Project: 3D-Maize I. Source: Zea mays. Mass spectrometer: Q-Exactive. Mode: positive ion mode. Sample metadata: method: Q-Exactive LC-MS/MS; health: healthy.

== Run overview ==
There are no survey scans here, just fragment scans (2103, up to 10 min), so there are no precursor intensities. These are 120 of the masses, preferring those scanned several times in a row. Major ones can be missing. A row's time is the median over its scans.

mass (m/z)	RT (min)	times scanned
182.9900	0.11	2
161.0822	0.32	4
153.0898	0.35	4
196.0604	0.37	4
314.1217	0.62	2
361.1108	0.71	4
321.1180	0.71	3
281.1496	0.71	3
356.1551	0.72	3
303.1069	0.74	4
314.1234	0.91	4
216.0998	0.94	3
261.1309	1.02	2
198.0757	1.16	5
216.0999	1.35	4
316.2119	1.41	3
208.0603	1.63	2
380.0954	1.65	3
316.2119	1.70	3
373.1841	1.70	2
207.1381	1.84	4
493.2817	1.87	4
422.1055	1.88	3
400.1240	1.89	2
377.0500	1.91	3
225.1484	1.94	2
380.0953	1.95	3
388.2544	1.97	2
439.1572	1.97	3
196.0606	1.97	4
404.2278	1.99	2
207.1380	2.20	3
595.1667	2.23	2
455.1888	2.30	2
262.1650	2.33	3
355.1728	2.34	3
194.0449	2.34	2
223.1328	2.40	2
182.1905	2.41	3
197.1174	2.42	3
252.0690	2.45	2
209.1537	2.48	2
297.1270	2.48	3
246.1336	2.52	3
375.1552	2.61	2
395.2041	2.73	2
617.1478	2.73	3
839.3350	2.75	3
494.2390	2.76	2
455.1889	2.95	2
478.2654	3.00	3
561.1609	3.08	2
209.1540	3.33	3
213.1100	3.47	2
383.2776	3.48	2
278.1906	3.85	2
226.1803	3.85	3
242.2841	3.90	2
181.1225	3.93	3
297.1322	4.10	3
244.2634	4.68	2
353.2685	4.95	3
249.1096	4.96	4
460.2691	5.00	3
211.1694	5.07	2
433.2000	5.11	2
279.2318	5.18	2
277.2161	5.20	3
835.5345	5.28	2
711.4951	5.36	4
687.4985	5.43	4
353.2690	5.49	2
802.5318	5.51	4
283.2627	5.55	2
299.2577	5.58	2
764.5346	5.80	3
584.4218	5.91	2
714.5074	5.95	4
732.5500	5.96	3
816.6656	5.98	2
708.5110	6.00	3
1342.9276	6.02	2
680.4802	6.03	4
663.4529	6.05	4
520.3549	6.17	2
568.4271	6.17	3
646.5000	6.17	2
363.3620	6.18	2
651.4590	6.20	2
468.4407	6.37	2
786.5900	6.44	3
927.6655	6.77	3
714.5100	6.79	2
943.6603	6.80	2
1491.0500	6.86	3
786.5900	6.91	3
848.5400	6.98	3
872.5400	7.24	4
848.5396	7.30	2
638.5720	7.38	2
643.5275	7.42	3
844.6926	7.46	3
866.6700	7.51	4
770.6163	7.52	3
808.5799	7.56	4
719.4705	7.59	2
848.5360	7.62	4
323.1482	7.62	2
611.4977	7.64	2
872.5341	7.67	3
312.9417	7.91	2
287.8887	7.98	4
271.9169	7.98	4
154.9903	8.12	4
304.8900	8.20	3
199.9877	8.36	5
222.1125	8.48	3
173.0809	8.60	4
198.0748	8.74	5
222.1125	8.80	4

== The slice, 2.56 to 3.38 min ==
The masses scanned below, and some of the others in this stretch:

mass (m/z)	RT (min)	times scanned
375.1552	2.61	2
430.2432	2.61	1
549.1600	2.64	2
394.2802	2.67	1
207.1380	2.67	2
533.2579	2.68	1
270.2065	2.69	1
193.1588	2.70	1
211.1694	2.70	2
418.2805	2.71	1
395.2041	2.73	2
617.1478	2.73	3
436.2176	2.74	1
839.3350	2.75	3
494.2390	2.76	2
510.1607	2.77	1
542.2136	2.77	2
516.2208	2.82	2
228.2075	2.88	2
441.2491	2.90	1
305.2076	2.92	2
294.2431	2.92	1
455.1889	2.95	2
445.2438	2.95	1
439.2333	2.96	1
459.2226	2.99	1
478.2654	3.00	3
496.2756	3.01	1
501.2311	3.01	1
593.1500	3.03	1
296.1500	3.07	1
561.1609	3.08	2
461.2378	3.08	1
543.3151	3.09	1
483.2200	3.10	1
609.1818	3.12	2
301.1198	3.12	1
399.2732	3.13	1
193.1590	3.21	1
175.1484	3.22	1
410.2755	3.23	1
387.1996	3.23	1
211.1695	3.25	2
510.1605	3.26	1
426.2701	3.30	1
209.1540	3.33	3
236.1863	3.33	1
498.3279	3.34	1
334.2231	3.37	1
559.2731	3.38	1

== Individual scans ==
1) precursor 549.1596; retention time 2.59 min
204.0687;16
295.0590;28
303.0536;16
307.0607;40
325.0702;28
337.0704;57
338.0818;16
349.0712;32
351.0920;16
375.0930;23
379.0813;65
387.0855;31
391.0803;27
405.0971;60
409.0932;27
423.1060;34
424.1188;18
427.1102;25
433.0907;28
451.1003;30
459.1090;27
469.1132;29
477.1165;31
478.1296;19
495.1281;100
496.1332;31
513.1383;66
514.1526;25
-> The ion is C26H29O13+. A better scan would help confirm this.

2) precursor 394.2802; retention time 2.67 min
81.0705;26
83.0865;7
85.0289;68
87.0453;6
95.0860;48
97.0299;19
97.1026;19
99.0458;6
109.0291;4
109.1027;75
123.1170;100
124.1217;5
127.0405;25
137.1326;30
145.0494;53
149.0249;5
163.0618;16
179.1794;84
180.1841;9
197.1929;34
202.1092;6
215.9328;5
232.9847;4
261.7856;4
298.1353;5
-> Likely formula C19H36O7 ([M+NH4]+, ion C19H40NO7+).
Candidates for C19H36O7 [M+NH4]+, with the chance of each:
CC(CCC1C(C)CC(O)CC1(C)C)OC1OC(CO)C(O)C(O)C1O 0.15
CCCCCCCCCCCC(=O)OCC1OC(OC)C(O)C(O)C1O 0.09
CC(O)CCC1C(C)CC(OC2OC(CO)C(O)C(O)C2O)CC1(C)C 0.08
other 0.68
Peak formulas, by exact mass:
179.1794 C13H23+
149.0249 C8H5O3+
145.0494 C6H9O4+
137.1326 C10H17+
123.1170 C9H15+
109.0291 C6H5O2+
95.0860 C7H11+
87.0453 C4H7O2+
85.0289 C4H5O2+
83.0865 C6H11+
81.0705 C6H9+

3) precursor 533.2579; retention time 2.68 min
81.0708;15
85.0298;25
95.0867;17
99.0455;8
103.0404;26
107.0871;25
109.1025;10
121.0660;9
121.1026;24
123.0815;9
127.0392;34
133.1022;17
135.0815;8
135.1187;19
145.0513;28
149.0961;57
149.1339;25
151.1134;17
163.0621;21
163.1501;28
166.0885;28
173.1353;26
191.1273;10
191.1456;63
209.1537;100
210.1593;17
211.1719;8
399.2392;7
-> Neutral losses: C12H20O10 to 209.1537. Small ions: 145.0513 C7H5N4+, 135.0815 C9H11O+, 133.1022 C10H13+, 123.0815 C8H11O+, 81.0708 C6H9+.

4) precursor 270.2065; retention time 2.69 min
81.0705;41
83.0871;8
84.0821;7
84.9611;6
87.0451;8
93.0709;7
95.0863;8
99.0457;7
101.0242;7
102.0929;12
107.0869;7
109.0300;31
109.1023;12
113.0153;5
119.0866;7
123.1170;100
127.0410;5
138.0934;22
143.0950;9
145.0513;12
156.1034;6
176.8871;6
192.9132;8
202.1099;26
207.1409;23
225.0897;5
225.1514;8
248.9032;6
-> Best ion formula, uncertain: C15H28NO3+.
Peak formulas, by exact mass:
156.1034 C8H14NO2+
123.1170 C9H15+
119.0866 C9H11+
109.1023 C8H13+
107.0869 C8H11+
101.0242 C4H5O3+
95.0863 C7H11+
93.0709 C7H9+
87.0451 C4H7O2+
81.0705 C6H9+

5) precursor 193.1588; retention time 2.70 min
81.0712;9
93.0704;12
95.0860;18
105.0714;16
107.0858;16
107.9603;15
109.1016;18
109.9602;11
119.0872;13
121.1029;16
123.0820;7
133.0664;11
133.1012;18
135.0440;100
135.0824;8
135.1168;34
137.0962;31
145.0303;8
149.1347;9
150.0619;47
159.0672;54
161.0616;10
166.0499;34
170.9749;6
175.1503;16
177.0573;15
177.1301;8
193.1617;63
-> Neutral losses: C4H8 to 137.0962. Small ions: 135.1168 C10H15+, 133.1012 C10H13+, 109.1016 C8H13+, 107.0858 C8H11+, 95.0860 C7H11+, 93.0704 C7H9+.

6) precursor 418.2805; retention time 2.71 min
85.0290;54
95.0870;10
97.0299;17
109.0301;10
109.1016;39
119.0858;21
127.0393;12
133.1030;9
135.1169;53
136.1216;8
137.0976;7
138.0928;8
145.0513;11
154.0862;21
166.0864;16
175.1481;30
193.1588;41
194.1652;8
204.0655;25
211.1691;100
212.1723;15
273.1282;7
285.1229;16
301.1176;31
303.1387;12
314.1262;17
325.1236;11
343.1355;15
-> Best ion formula, uncertain: C21H40NO7+.
Peak formulas, by exact mass:
204.0655 C11H10NO3+
193.1588 C13H21O+
175.1481 C13H19+
166.0864 C9H12NO2+
154.0862 C8H12NO2+
137.0976 C9H13O+
135.1169 C10H15+
127.0393 C6H7O3+
119.0858 C9H11+
109.1016 C8H13+
85.0290 C4H5O2+

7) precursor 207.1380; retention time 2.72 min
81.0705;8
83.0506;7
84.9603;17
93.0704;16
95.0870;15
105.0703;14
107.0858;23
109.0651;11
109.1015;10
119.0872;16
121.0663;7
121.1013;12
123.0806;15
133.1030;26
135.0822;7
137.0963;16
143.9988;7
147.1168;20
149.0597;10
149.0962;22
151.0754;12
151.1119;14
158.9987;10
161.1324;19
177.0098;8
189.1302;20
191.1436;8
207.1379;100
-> The ion is C13H19O2+.

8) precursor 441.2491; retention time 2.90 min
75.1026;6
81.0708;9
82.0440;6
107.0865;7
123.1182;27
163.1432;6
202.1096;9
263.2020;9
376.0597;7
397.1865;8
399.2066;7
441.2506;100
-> Small ions: 107.0865 C8H11+, 81.0708 C6H9+.

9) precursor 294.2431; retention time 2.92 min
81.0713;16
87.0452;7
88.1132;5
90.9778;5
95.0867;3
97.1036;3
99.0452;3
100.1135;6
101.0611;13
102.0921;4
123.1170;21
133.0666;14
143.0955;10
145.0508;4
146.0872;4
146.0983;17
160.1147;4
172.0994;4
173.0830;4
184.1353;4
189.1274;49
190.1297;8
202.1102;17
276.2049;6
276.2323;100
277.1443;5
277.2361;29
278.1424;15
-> Likely formula C18H31NO2 ([M+H]+, ion C18H32NO2+).

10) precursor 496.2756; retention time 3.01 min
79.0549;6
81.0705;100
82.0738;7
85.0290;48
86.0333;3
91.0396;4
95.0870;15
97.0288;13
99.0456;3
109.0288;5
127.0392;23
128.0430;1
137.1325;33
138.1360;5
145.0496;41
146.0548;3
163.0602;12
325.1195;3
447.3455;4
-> Tentatively Jasminoside N, CC(C)=CCCC(C)=CCOC1OC(COC2OC(CO)C(O)C(O)C2O)C(O)C(O)C1O or a related isomer (C22H38O11, [M+NH4]+). Class: Prenol lipids.
Candidates for C22H38O11 [M+NH4]+, with the chance of each:
Jasminoside N, CC(C)=CCCC(C)=CCOC1OC(COC2OC(CO)C(O)C(O)C2O)C(O)C(O)C1O 0.12
C=CC(C)(CCC=C(C)C)OC1OC(CO)C(OC2OC(CO)C(O)C(O)C2O)C(O)C1O 0.09
CC(C)=CCCC(C)=CCOC1OC(CO)C(OC2OC(CO)C(O)C(O)C2O)C(O)C1O 0.06
C=CC(C)(CCC=C(C)C)OC1OC(COC2OC(CO)C(O)C(O)C2O)C(O)C(O)C1O (in silico) 0.03
other 0.70
Peak formulas, by exact mass:
163.0602 C6H11O5+
145.0496 C6H9O4+
137.1325 C10H17+
127.0392 C6H7O3+
109.0288 C6H5O2+
97.0288 C5H5O2+
85.0290 C4H5O2+
81.0705 C6H9+
79.0549 C6H7+

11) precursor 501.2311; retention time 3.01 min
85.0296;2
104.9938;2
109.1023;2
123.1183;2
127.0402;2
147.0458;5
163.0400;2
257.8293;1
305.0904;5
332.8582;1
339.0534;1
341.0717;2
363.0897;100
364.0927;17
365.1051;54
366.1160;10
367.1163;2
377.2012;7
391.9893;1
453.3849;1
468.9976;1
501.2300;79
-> Elutes with scan 10, and together they fit one molecule, C22H38O11, as [M+NH4]+ there and [M+Na]+ here. That would make the ion C22H38NaO11+.

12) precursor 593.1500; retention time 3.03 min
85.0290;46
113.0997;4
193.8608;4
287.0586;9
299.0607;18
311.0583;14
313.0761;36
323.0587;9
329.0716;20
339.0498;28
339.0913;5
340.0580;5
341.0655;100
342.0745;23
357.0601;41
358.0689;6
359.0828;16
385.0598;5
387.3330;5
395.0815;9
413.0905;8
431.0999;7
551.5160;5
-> Likely formula C27H28O15 ([M+H]+, ion C27H29O15+).

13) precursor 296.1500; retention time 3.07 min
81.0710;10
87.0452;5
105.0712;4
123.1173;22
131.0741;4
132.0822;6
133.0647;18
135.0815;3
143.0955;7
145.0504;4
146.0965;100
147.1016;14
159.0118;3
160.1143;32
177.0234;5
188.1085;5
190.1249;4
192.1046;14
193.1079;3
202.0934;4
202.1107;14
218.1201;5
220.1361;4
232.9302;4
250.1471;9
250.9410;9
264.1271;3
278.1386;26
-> Best ion formula, uncertain: C15H22NO5+.
Candidates for C15H21NO5 [M+H]+, with the chance of each:
COCC(=O)N(c1c(C)cccc1CO)C(C)C(=O)OC 0.26
other 0.74
Peak formulas, by exact mass:
188.1085 C12H14NO+
146.0965 C10H12N+
133.0647 C9H9O+
132.0822 C9H10N+
123.1173 C9H15+
87.0452 C4H7O2+
81.0710 C6H9+

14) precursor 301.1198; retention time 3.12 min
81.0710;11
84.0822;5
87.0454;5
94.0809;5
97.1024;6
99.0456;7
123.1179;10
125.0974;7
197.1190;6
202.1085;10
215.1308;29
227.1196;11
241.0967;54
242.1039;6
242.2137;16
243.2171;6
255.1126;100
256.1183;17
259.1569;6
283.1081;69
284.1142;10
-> Neutral losses: C2H2O3 to 227.1196. Small ions: 123.1179 C9H15+.

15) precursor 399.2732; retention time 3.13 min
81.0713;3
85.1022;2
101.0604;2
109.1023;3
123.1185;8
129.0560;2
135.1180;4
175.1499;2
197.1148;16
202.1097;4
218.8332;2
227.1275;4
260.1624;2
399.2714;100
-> Small ions: 135.1180 C10H15+, 109.1023 C8H13+, 101.0604 C5H9O2+.

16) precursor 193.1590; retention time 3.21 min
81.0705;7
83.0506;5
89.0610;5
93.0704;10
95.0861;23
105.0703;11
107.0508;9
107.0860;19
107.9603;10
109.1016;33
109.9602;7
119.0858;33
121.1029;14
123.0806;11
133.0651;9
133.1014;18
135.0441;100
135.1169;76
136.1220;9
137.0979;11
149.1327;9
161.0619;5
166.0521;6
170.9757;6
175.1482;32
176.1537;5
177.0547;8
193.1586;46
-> The ion is C13H21O+.
Candidates, with the chance of each:
Ionone, CC(=O)C=CC1C(C)=CCCC1(C)C as [M+H]+ 0.15
4-(6,6-dimethyl-2-bicyclo[3.1.1]hept-2-enyl)butan-2-one, CC(=O)CCC1=CCC2CC1C2(C)C as [M+H]+ 0.03
C=C1CCC(O)C(C)(C)C1CCC(C)=O as [M+H-H2O]+ 0.03
other 0.79
Peak formulas, by exact mass:
193.1586 precursor
175.1482 C13H19+ (loss of H2O)
149.1327 C11H17+ (loss of C2H4O)
135.1169 C10H15+ (loss of C3H6O)
133.1014 C10H13+ (loss of C3H8O)
123.0806 C8H11O+ (loss of C5H10)
119.0858 C9H11+ (loss of C4H10O)
109.1016 C8H13+ (loss of C5H8O)
107.0860 C8H11+ (loss of C5H10O)
105.0703 C8H9+ (loss of C5H12O)
95.0861 C7H11+ (loss of C6H10O)
93.0704 C7H9+
81.0705 C6H9+

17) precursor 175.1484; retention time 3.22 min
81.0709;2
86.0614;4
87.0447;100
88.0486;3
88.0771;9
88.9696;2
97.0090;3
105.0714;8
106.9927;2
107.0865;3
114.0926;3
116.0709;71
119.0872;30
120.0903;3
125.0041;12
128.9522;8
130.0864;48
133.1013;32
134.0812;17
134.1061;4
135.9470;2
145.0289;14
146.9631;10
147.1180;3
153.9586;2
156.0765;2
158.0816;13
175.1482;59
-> The ion is C13H19+. Another ion of the same compound would help confirm this. Some main peaks are unassigned, so the spectrum may be mixed.

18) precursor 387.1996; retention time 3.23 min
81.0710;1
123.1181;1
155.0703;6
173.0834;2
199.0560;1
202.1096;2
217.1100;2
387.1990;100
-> Likely formula C17H32O8 ([M+Na]+, ion C17H32NaO8+). Another ion of the same compound would help confirm this.
Peak formulas, by exact mass:
387.1990 precursor
155.0703 C8H11O3+
123.1181 C9H15+
81.0710 C6H9+

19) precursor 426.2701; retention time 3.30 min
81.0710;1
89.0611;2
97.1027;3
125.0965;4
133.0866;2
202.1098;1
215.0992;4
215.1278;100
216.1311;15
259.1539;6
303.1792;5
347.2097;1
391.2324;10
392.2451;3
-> Likely formula C19H36O9 ([M+NH4]+, ion C19H40NO9+).
Candidates for C19H36O9 [M+NH4]+, with the chance of each:
O=C(O)CCCCCCCC(=O)OCCOCCOCCOCCOCCO (in silico) 0.16
other 0.84
Peak formulas, by exact mass:
215.1278 C11H19O4+
125.0965 C8H13O+

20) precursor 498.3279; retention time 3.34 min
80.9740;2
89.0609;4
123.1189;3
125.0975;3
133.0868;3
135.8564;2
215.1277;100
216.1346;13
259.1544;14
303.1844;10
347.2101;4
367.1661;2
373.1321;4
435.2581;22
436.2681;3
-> Best ion formula, uncertain: C23H48NO10+. The call may need more than this one scan.
Peak formulas, by exact mass:
259.1544 C13H23O5+
215.1277 C11H19O4+
89.0609 C4H9O2+

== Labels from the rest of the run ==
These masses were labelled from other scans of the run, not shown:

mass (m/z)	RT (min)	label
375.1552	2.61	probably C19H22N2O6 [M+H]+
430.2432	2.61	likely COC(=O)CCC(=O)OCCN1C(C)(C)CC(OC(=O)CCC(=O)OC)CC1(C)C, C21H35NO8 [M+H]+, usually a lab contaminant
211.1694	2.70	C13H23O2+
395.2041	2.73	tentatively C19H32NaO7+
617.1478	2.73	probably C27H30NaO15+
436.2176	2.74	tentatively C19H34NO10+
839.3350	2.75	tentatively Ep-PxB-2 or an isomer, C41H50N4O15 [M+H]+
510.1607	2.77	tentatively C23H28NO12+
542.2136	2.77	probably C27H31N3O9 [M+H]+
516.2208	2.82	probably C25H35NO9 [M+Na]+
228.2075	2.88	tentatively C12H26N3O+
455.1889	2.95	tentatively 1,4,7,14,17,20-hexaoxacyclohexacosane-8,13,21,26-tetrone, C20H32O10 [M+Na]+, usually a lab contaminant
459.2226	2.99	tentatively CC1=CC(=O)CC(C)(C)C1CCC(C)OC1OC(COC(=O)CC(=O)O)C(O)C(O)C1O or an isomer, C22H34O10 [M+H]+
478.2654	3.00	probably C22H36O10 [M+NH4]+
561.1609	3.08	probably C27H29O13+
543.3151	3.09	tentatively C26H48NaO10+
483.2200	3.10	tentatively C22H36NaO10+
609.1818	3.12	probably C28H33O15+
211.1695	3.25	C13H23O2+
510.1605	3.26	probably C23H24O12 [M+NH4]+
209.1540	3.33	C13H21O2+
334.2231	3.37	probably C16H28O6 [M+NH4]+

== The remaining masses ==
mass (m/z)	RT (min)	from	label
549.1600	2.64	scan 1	probably C26H29O13+
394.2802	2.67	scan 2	probably C19H36O7 [M+NH4]+
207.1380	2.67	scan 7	probably C13H19O2+
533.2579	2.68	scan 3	unknown
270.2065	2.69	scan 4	tentatively C15H28NO3+
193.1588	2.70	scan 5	unknown
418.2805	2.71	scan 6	tentatively C21H40NO7+
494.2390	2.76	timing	probably [M+H]+ of the molecule that gives 516.2208 (C25H35NO9)
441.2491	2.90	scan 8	unknown
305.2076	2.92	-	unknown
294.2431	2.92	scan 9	probably C18H31NO2 [M+H]+
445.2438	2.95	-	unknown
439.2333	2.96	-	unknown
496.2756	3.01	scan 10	tentatively Jasminoside N or an isomer, C22H38O11 [M+NH4]+
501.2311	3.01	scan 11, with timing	probably [M+Na]+ of the molecule that gives 496.2756 (tentatively Jasminoside N or an isomer)
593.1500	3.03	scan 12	probably C27H28O15 [M+H]+
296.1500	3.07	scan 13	tentatively C15H22NO5+
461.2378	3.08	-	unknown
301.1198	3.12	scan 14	unknown
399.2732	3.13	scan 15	unknown
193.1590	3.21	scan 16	C13H21O+
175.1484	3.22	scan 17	probably C13H19+ (the spectrum may be mixed)
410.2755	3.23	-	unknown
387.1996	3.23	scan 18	probably C17H32O8 [M+Na]+
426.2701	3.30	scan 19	probably C19H36O9 [M+NH4]+, in a PEG-type series, so probably a contaminant
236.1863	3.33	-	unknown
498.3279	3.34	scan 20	tentatively C23H48NO10+
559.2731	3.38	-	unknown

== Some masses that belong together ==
- At 2.82 min, 2 masses probably come from one molecule, C25H35NO9: 516.2208 [M+Na]+ and 494.2390 [M+H]+.
- At 3.01 min, 2 masses probably come from one molecule, tentatively Jasminoside N or an isomer (C22H38O11): 496.2756 [M+NH4]+ and 501.2311 [M+Na]+.